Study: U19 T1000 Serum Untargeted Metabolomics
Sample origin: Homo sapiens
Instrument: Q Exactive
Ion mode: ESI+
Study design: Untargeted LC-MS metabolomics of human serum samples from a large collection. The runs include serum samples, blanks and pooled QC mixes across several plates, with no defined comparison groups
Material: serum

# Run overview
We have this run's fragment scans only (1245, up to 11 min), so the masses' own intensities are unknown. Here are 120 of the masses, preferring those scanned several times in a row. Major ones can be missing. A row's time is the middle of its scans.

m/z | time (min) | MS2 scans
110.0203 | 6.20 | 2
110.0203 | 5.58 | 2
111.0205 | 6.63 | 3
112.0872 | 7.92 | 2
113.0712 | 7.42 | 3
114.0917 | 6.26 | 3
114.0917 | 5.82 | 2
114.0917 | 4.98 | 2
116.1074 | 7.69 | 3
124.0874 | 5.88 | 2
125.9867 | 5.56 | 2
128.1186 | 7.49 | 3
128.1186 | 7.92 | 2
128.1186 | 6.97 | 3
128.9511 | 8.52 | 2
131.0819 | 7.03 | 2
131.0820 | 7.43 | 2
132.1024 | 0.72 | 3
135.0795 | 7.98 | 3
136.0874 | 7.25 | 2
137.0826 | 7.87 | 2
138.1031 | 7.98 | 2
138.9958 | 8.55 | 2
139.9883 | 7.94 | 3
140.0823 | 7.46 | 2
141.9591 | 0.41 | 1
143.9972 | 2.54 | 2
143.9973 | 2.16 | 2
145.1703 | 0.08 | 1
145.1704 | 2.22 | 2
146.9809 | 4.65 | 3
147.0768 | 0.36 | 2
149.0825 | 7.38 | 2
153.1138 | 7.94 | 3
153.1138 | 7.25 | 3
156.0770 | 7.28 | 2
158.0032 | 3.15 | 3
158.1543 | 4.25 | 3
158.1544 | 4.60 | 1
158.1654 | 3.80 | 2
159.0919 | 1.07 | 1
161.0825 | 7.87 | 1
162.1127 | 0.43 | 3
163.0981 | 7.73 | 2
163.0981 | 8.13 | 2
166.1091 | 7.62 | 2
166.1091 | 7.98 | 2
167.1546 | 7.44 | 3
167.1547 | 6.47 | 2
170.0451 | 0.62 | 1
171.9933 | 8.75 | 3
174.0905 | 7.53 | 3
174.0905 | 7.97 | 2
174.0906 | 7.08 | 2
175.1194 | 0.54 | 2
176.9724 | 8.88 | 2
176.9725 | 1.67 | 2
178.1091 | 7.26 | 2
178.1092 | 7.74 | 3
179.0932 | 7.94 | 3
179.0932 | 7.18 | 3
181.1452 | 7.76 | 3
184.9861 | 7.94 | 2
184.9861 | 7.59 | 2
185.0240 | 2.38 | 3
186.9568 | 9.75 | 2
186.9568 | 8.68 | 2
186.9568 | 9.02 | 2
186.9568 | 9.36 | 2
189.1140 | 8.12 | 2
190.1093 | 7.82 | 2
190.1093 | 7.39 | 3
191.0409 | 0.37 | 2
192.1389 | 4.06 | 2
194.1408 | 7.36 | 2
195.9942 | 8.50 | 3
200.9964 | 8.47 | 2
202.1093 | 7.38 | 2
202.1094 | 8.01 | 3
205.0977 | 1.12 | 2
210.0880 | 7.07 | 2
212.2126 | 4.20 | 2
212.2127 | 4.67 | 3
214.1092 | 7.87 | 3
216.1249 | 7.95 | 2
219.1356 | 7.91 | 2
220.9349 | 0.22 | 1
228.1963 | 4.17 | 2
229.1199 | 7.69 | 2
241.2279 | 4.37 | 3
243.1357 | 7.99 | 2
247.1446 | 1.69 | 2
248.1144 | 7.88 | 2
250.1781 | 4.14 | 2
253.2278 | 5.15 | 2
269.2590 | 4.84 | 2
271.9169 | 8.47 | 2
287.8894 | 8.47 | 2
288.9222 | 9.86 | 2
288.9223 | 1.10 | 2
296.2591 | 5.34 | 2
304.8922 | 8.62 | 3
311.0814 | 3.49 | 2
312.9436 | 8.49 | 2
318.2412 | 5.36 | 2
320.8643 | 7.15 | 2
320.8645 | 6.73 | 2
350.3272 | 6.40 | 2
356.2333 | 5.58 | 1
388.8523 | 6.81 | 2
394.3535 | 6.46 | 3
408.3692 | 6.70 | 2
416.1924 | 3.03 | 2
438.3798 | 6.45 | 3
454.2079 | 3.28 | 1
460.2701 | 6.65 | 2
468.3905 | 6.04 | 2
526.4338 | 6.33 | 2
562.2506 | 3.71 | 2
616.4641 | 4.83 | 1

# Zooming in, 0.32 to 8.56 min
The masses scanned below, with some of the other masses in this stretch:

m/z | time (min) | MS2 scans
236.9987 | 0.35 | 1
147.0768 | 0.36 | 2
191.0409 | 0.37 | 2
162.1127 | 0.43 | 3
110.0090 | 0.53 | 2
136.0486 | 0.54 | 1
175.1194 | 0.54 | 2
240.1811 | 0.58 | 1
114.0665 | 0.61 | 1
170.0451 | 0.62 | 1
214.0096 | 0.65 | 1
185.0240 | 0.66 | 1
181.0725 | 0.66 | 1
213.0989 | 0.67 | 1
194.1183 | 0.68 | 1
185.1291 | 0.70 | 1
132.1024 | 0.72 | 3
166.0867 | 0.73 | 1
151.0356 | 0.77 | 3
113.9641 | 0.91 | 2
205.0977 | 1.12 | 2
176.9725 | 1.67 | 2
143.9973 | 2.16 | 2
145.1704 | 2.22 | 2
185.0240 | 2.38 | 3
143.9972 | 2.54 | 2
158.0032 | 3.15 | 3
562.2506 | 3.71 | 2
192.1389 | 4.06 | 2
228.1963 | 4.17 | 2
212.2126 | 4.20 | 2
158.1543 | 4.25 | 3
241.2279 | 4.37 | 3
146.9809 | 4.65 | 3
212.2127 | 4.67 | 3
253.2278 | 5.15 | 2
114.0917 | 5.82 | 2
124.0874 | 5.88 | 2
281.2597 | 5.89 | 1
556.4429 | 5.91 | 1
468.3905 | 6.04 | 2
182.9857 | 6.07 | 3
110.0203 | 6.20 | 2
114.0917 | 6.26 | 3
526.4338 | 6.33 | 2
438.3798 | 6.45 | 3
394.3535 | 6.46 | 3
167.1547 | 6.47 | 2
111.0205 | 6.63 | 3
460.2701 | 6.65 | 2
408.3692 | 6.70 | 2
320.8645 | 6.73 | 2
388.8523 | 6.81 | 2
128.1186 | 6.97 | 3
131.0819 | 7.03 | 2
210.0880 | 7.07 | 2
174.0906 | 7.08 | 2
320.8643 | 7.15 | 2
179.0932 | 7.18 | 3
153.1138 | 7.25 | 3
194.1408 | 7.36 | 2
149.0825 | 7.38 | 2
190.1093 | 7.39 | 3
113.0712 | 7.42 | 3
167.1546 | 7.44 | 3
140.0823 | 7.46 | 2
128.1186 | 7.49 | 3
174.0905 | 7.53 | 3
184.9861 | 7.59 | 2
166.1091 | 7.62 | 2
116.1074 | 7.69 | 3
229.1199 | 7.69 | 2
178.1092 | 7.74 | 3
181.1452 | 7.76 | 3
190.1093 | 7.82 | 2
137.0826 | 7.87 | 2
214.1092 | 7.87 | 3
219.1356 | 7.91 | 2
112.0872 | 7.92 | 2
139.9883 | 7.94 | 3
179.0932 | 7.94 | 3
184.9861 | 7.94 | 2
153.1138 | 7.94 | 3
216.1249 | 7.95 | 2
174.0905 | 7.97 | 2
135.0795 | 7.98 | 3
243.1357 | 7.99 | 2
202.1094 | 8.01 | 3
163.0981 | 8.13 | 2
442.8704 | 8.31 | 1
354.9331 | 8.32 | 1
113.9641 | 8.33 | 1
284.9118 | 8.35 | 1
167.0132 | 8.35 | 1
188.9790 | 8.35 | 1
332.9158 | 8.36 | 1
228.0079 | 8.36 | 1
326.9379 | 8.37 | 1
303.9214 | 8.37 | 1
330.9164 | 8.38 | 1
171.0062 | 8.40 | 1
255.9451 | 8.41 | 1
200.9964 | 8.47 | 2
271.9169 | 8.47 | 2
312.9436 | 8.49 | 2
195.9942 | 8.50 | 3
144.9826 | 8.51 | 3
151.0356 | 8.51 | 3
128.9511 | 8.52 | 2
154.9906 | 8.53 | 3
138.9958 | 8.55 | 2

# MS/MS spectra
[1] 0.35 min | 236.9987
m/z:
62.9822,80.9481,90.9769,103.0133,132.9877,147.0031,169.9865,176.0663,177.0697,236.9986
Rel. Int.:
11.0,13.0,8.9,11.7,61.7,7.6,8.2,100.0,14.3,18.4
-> Tentative composition C9H10KO3S+. Another ion of the same compound would help confirm this. Much of the strong signal is not assigned to this ion.

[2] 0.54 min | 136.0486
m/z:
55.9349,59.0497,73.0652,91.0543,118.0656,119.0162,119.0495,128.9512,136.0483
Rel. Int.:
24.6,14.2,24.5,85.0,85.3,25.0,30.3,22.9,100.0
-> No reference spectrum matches. No confident formula. Small ions: 73.0652 C4H9O+, 59.0497 C3H7O+.

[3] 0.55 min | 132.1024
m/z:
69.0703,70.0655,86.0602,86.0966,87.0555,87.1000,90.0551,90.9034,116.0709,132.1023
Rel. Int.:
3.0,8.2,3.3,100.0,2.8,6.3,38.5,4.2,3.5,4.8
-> Tentatively Leucine, CC(C)CC(N)C(=O)O or a related isomer (C6H13NO2, [M+H]+).
Assigned peaks: 132.1023 = precursor | 90.0551 = C3H8NO2+ (C3H6 lost) | 86.0966 = C5H12N+ (CH2O2 lost) | 70.0655 = C4H8N+ (C2H6O2 lost)

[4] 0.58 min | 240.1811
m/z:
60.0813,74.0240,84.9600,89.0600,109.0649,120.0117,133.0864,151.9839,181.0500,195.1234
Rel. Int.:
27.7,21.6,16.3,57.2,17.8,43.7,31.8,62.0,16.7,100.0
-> Tentative composition C10H26NO5+.
Assigned peaks: 195.1234 = C8H19O5+ (C2H7N lost) | 109.0649 = C7H9O+ | 89.0600 = C4H9O2+

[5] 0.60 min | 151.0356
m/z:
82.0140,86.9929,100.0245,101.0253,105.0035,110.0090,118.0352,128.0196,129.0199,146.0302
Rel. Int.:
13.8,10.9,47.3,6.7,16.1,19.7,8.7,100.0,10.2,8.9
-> Reads as magnesium adduct ion (MgC5H7N2O2+).

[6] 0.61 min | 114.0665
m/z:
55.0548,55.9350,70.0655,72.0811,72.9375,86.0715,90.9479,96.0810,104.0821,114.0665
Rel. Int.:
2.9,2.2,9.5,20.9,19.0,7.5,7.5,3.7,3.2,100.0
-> Tentative composition C4H8N3O+.

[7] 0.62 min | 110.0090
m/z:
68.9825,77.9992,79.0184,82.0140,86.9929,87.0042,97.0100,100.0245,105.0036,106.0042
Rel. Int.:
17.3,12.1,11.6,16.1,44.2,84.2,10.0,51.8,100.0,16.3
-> Reads as magnesium adduct ion (MgC3H4NO2+).

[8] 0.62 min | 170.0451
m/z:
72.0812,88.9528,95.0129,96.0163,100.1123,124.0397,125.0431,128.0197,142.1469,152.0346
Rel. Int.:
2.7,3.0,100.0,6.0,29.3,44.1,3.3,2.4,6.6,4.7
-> Tentatively N-(2-furoyl)glycine, O=C(O)CNC(=O)c1ccco1 (C7H7NO4, [M+H]+).
Assigned peaks: 152.0346 = C7H6NO3+ (H2O lost) | 124.0397 = C6H6NO2+ (CH2O2 lost) | 95.0129 = C5H3O2+ (C2H5NO2 lost)
Candidates for C7H7NO4 [M+H]+, with the chance of each: N-(2-furoyl)glycine, O=C(O)CNC(=O)c1ccco1 65% | not listed 35%

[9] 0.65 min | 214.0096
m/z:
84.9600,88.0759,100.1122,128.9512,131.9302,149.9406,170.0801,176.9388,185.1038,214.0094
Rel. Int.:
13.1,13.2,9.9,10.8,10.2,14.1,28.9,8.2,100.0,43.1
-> Appears at about the same time as scan 8, and the two masses fit one molecule, C7H7NO4, as [M+H]+ there and [M+2Na-H]+ here. From this scan alone: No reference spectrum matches. No confident formula.

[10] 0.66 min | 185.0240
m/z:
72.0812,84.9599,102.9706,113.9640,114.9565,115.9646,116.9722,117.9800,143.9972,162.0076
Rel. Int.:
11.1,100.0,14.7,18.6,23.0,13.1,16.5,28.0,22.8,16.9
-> Likely inorganic or metal-containing ion.

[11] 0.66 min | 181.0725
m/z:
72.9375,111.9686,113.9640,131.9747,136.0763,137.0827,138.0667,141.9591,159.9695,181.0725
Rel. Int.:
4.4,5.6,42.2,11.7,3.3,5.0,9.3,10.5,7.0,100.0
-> The ion is C7H9N4O2+.

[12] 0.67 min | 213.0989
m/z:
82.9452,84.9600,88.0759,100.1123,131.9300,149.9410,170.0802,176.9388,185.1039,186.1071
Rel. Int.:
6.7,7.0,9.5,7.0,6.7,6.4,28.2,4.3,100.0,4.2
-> Tentatively CN(C=O)c1c(N)n(C)c(=O)n(C)c1=O (C8H12N4O3, [M+H]+).
Assigned peaks: 185.1039 = C7H13N4O2+ (CO lost) | 170.0802 = C6H10N4O2+• | 88.0759 = C4H10NO+
Candidates for C8H12N4O3 [M+H]+, with the chance of each: CN(C=O)c1c(N)n(C)c(=O)n(C)c1=O 65% | not listed 35%

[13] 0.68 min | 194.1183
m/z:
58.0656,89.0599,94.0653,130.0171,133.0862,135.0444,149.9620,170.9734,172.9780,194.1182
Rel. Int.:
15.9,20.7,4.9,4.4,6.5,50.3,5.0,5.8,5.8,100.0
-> Tentative composition C11H16NO2+.
Assigned peaks: 194.1182 = precursor | 135.0444 = C8H7O2+ (C3H9N lost) | 94.0653 = C6H8N+ | 58.0656 = C3H8N+
Candidates for C11H16NO2 [M]+, with the chance of each: (3-carboxyphenyl)methyl-trimethylazanium, C[N+](C)(C)Cc1cccc(C(=O)O)c1 39% | (4-carboxyphenyl)methyl-trimethylazanium, C[N+](C)(C)Cc1ccc(C(=O)O)cc1 5% | not listed 56%

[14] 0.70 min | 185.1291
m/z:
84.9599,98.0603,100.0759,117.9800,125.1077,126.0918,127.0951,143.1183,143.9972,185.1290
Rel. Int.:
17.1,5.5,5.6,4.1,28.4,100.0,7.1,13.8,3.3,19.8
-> Tentatively N-[3-(2-oxopyrrolidin-1-yl)propyl]acetamide, CC(=O)NCCCN1CCCC1=O (C9H16N2O2, [M+H]+).
Assigned peaks: 185.1290 = precursor | 143.1183 = C7H15N2O+ (C2H2O lost) | 126.0918 = C7H12NO+ (C2H5NO lost) | 125.1077 = C7H13N2+ (C2H4O2 lost) | 100.0759 = C5H10NO+ (C4H7NO lost) | 98.0603 = C5H8NO+ (C4H9NO lost)
Candidates for C9H16N2O2 [M+H]+, with the chance of each: N-[3-(2-oxopyrrolidin-1-yl)propyl]acetamide, CC(=O)NCCCN1CCCC1=O 51% | not listed 49%

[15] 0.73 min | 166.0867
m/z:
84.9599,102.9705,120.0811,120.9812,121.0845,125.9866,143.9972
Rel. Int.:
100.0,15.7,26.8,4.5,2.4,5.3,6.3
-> The ion is C9H12NO2+. Much of the strong signal is not assigned to this ion.

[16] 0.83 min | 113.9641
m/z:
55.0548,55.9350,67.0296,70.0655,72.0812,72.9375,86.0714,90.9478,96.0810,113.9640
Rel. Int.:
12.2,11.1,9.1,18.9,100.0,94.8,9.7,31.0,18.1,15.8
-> Reads as iron adduct ion (FeC2H4NO+). This scan alone may not settle the call.

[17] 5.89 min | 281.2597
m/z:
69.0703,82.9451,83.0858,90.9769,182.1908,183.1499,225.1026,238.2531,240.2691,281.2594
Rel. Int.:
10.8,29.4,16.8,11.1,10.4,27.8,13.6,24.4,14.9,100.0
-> Ion C17H33N2O+, likely [M+H]+ of C17H32N2O; structure open. This scan alone may not settle the call.
Assigned peaks: 281.2594 = precursor | 238.2531 = C16H32N+ (HNCO lost) | 183.1499 = C10H19N2O+ (C7H14 lost) | 182.1908 = C12H24N+ (C5H9NO lost) | 83.0858 = C6H11+ | 69.0703 = C5H9+

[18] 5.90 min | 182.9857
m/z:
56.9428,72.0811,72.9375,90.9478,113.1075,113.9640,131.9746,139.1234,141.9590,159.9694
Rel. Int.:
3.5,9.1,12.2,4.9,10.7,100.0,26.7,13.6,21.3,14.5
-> Likely inorganic or metal-containing ion.

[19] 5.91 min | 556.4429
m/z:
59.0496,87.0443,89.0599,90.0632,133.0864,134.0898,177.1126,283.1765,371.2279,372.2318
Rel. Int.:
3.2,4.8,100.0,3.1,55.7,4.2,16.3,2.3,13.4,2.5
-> [M+NH4]+ of C28H58O9; probably Octaethylene glycol monododecyl ether, CCCCCCCCCCCCOCCOCCOCCOCCOCCOCCOCCOCCO or a near isomer.
Assigned peaks: 371.2279 = C16H35O9+ | 177.1126 = C8H17O4+ | 133.0864 = C6H13O3+ | 89.0599 = C4H9O2+ | 87.0443 = C4H7O2+

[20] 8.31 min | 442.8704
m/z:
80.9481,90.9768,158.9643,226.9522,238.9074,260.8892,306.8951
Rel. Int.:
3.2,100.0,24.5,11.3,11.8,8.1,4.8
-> Likely inorganic or metal-containing ion.

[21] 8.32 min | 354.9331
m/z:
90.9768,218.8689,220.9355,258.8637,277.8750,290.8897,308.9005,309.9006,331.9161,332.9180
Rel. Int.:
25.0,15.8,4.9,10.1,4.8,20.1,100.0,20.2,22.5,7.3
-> Likely inorganic or metal-containing ion.

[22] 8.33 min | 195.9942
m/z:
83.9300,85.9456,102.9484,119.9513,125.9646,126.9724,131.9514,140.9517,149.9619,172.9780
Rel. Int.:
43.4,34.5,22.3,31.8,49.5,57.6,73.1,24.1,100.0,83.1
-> Likely inorganic or metal-containing ion.

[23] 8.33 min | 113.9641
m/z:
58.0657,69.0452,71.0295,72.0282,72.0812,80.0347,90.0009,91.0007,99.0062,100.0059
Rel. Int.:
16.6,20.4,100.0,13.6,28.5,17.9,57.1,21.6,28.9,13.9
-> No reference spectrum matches. No confident formula.

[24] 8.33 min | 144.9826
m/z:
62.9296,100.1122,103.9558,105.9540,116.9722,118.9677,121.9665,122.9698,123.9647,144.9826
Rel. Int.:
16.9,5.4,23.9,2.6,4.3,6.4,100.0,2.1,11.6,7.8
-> Likely inorganic or metal-containing ion.

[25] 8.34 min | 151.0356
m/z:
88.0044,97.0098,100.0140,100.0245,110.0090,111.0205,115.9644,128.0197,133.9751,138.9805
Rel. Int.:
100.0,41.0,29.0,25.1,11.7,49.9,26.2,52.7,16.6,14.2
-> Reads as magnesium adduct ion (MgC5H7N2O2+). This scan alone may not settle the call.

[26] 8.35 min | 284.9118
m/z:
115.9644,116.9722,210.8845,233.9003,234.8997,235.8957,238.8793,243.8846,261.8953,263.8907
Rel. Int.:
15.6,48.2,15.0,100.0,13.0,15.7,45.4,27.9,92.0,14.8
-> Likely inorganic or metal-containing ion.

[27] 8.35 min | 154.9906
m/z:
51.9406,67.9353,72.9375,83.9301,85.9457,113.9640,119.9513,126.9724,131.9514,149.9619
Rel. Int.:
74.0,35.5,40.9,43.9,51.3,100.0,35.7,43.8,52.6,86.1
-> Likely inorganic or metal-containing ion.

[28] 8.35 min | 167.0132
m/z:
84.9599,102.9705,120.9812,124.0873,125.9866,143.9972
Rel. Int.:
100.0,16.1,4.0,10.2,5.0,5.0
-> Likely inorganic or metal-containing ion.

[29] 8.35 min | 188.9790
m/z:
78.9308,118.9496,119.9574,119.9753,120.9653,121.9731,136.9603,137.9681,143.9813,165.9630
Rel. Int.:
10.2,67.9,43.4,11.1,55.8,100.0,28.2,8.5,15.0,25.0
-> Likely inorganic or metal-containing ion.

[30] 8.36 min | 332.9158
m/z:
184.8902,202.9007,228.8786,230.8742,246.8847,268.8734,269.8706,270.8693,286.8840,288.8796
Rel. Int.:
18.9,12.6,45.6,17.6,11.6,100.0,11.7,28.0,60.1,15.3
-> Likely inorganic or metal-containing ion.

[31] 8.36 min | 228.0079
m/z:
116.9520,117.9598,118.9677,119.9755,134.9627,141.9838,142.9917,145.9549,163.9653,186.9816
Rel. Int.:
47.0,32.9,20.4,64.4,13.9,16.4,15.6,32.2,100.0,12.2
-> Likely inorganic or metal-containing ion.

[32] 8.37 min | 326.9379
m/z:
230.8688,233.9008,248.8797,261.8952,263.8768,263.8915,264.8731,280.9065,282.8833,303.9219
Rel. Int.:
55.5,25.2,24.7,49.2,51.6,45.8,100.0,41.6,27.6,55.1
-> Likely inorganic or metal-containing ion.

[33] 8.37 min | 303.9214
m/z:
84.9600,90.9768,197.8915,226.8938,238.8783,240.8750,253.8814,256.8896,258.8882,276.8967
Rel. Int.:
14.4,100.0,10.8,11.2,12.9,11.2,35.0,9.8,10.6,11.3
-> Likely inorganic or metal-containing ion.

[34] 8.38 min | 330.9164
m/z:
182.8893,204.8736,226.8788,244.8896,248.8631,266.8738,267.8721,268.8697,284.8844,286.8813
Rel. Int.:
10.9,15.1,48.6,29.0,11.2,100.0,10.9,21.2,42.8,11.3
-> Likely inorganic or metal-containing ion.

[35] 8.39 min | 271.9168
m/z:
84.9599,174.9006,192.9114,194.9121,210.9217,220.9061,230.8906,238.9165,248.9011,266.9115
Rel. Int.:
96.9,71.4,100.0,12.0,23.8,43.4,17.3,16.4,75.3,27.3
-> Likely inorganic or metal-containing ion.

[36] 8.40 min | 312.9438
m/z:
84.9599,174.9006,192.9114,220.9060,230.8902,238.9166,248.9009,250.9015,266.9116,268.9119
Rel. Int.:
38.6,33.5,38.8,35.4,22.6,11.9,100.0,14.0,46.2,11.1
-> Likely inorganic or metal-containing ion.

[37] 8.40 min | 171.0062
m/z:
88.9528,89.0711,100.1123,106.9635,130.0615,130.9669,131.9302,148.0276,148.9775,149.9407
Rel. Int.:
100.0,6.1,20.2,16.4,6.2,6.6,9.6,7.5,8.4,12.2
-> Likely inorganic or metal-containing ion.

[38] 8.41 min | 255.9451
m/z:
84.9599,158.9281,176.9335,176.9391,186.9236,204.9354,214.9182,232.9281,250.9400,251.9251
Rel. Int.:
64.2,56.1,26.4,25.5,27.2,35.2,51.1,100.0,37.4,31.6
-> Likely inorganic or metal-containing ion.

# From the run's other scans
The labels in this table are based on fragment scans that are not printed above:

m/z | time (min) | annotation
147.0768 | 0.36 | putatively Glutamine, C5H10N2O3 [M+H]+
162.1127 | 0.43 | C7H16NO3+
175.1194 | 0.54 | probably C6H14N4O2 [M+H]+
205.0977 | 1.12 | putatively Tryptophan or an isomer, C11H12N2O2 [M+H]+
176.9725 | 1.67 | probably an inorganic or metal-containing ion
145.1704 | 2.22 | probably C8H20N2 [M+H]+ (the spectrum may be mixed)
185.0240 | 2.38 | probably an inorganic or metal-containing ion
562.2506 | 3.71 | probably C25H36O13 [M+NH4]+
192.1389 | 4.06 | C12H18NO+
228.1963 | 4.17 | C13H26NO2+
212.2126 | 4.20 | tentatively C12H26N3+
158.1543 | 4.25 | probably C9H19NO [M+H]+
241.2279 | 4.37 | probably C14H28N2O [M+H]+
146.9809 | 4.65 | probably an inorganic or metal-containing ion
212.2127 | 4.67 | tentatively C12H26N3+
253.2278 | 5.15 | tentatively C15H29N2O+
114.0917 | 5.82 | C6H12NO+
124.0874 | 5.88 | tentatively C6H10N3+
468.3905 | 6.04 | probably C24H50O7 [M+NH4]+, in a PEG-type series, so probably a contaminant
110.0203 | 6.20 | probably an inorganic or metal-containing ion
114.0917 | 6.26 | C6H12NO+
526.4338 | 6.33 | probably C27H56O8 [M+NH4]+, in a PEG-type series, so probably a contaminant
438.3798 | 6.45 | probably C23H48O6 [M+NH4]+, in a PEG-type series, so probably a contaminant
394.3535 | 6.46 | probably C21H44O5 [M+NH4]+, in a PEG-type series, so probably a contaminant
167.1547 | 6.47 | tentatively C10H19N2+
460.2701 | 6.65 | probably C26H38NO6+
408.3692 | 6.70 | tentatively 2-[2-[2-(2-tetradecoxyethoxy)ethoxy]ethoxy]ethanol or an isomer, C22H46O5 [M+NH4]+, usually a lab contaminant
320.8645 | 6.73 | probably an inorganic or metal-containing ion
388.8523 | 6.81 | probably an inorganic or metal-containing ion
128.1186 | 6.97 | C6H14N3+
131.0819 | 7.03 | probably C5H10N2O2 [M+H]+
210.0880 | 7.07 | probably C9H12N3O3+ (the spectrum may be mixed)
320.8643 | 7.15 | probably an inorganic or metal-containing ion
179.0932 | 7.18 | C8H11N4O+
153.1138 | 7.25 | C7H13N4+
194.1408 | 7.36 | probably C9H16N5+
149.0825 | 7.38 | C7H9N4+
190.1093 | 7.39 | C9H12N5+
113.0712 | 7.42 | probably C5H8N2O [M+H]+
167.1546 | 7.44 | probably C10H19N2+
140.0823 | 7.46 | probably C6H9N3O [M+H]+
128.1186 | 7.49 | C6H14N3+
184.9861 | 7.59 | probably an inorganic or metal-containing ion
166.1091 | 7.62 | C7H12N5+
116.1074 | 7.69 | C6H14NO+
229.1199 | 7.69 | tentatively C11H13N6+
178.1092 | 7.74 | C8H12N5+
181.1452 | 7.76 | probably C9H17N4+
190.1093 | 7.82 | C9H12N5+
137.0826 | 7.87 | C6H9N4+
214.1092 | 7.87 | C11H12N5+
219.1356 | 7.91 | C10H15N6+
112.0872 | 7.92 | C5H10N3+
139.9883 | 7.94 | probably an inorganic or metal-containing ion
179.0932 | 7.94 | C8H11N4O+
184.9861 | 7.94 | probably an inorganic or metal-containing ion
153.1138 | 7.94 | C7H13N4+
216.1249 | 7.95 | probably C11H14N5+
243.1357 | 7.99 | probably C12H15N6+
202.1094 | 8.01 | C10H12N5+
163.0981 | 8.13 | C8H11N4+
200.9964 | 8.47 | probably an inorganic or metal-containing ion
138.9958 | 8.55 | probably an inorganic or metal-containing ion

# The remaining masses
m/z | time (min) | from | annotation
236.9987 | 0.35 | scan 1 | tentatively C9H10KO3S+ (the spectrum may be mixed)
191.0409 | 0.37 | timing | probably [M+2Na-H]+ of the molecule that gives 147.0768 (putatively Glutamine)
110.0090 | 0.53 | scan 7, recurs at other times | probably a magnesium adduct ion (perhaps background, or a peak's tail)
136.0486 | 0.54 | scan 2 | no label
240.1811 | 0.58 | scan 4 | tentatively C10H26NO5+
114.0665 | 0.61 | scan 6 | tentatively C4H8N3O+
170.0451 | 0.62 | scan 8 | tentatively N-(2-furoyl)glycine, C7H7NO4 [M+H]+
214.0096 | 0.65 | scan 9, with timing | probably [M+2Na-H]+ of the molecule that gives 170.0451 (tentatively N-(2-furoyl)glycine)
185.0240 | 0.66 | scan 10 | probably an inorganic or metal-containing ion
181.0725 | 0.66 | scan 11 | probably C7H9N4O2+
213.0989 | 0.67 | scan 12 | tentatively CN(C=O)c1c(N)n(C)c(=O)n(C)c1=O, C8H12N4O3 [M+H]+
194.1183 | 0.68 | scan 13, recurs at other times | tentatively C11H16NO2+ (perhaps background, or a peak's tail)
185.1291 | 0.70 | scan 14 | tentatively N-[3-(2-oxopyrrolidin-1-yl)propyl]acetamide, C9H16N2O2 [M+H]+
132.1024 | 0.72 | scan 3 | tentatively Leucine or an isomer, C6H13NO2 [M+H]+
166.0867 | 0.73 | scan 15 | probably C9H12NO2+ (the spectrum may be mixed)
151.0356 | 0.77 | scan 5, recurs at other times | probably a magnesium adduct ion (perhaps background, or a peak's tail)
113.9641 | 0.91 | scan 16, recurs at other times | probably an iron adduct ion (perhaps background, or a peak's tail)
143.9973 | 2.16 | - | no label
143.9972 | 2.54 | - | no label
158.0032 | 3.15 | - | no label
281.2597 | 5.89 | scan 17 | probably C17H32N2O [M+H]+
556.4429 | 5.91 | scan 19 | likely Octaethylene glycol monododecyl ether or an isomer, C28H58O9 [M+NH4]+, usually a lab contaminant
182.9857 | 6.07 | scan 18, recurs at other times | probably an inorganic or metal-containing ion (perhaps background, or a peak's tail)
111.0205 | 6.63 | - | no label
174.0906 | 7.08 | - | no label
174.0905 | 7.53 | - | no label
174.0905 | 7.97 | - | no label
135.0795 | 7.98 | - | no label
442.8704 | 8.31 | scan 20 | probably an inorganic or metal-containing ion
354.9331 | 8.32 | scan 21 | probably an inorganic or metal-containing ion
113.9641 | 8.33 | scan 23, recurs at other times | no label (perhaps background, or a peak's tail)
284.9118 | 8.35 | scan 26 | probably an inorganic or metal-containing ion
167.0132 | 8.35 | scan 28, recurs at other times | probably an inorganic or metal-containing ion (perhaps background, or a peak's tail)
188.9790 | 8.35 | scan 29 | probably an inorganic or metal-containing ion
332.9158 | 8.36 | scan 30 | probably an inorganic or metal-containing ion
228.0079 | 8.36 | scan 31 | probably an inorganic or metal-containing ion
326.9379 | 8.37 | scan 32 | probably an inorganic or metal-containing ion
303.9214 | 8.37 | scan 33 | probably an inorganic or metal-containing ion
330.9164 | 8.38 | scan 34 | probably an inorganic or metal-containing ion
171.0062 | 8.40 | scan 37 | probably an inorganic or metal-containing ion
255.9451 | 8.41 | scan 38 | probably an inorganic or metal-containing ion
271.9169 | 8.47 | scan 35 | probably an inorganic or metal-containing ion
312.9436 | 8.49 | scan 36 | probably an inorganic or metal-containing ion
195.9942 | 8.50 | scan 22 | probably an inorganic or metal-containing ion
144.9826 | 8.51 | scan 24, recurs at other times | probably an inorganic or metal-containing ion (perhaps background, or a peak's tail)
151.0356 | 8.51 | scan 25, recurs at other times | probably a magnesium adduct ion (perhaps background, or a peak's tail)
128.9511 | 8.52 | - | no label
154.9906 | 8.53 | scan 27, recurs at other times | probably an inorganic or metal-containing ion (perhaps background, or a peak's tail)

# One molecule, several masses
- At 0.36 min, 2 masses probably come from one molecule, putatively Glutamine (C5H10N2O3): 147.0768 [M+H]+ and 191.0409 [M+2Na-H]+.
- At 0.62 min, 2 masses probably come from one molecule, tentatively N-(2-furoyl)glycine (C7H7NO4): 170.0451 [M+H]+ and 214.0096 [M+2Na-H]+.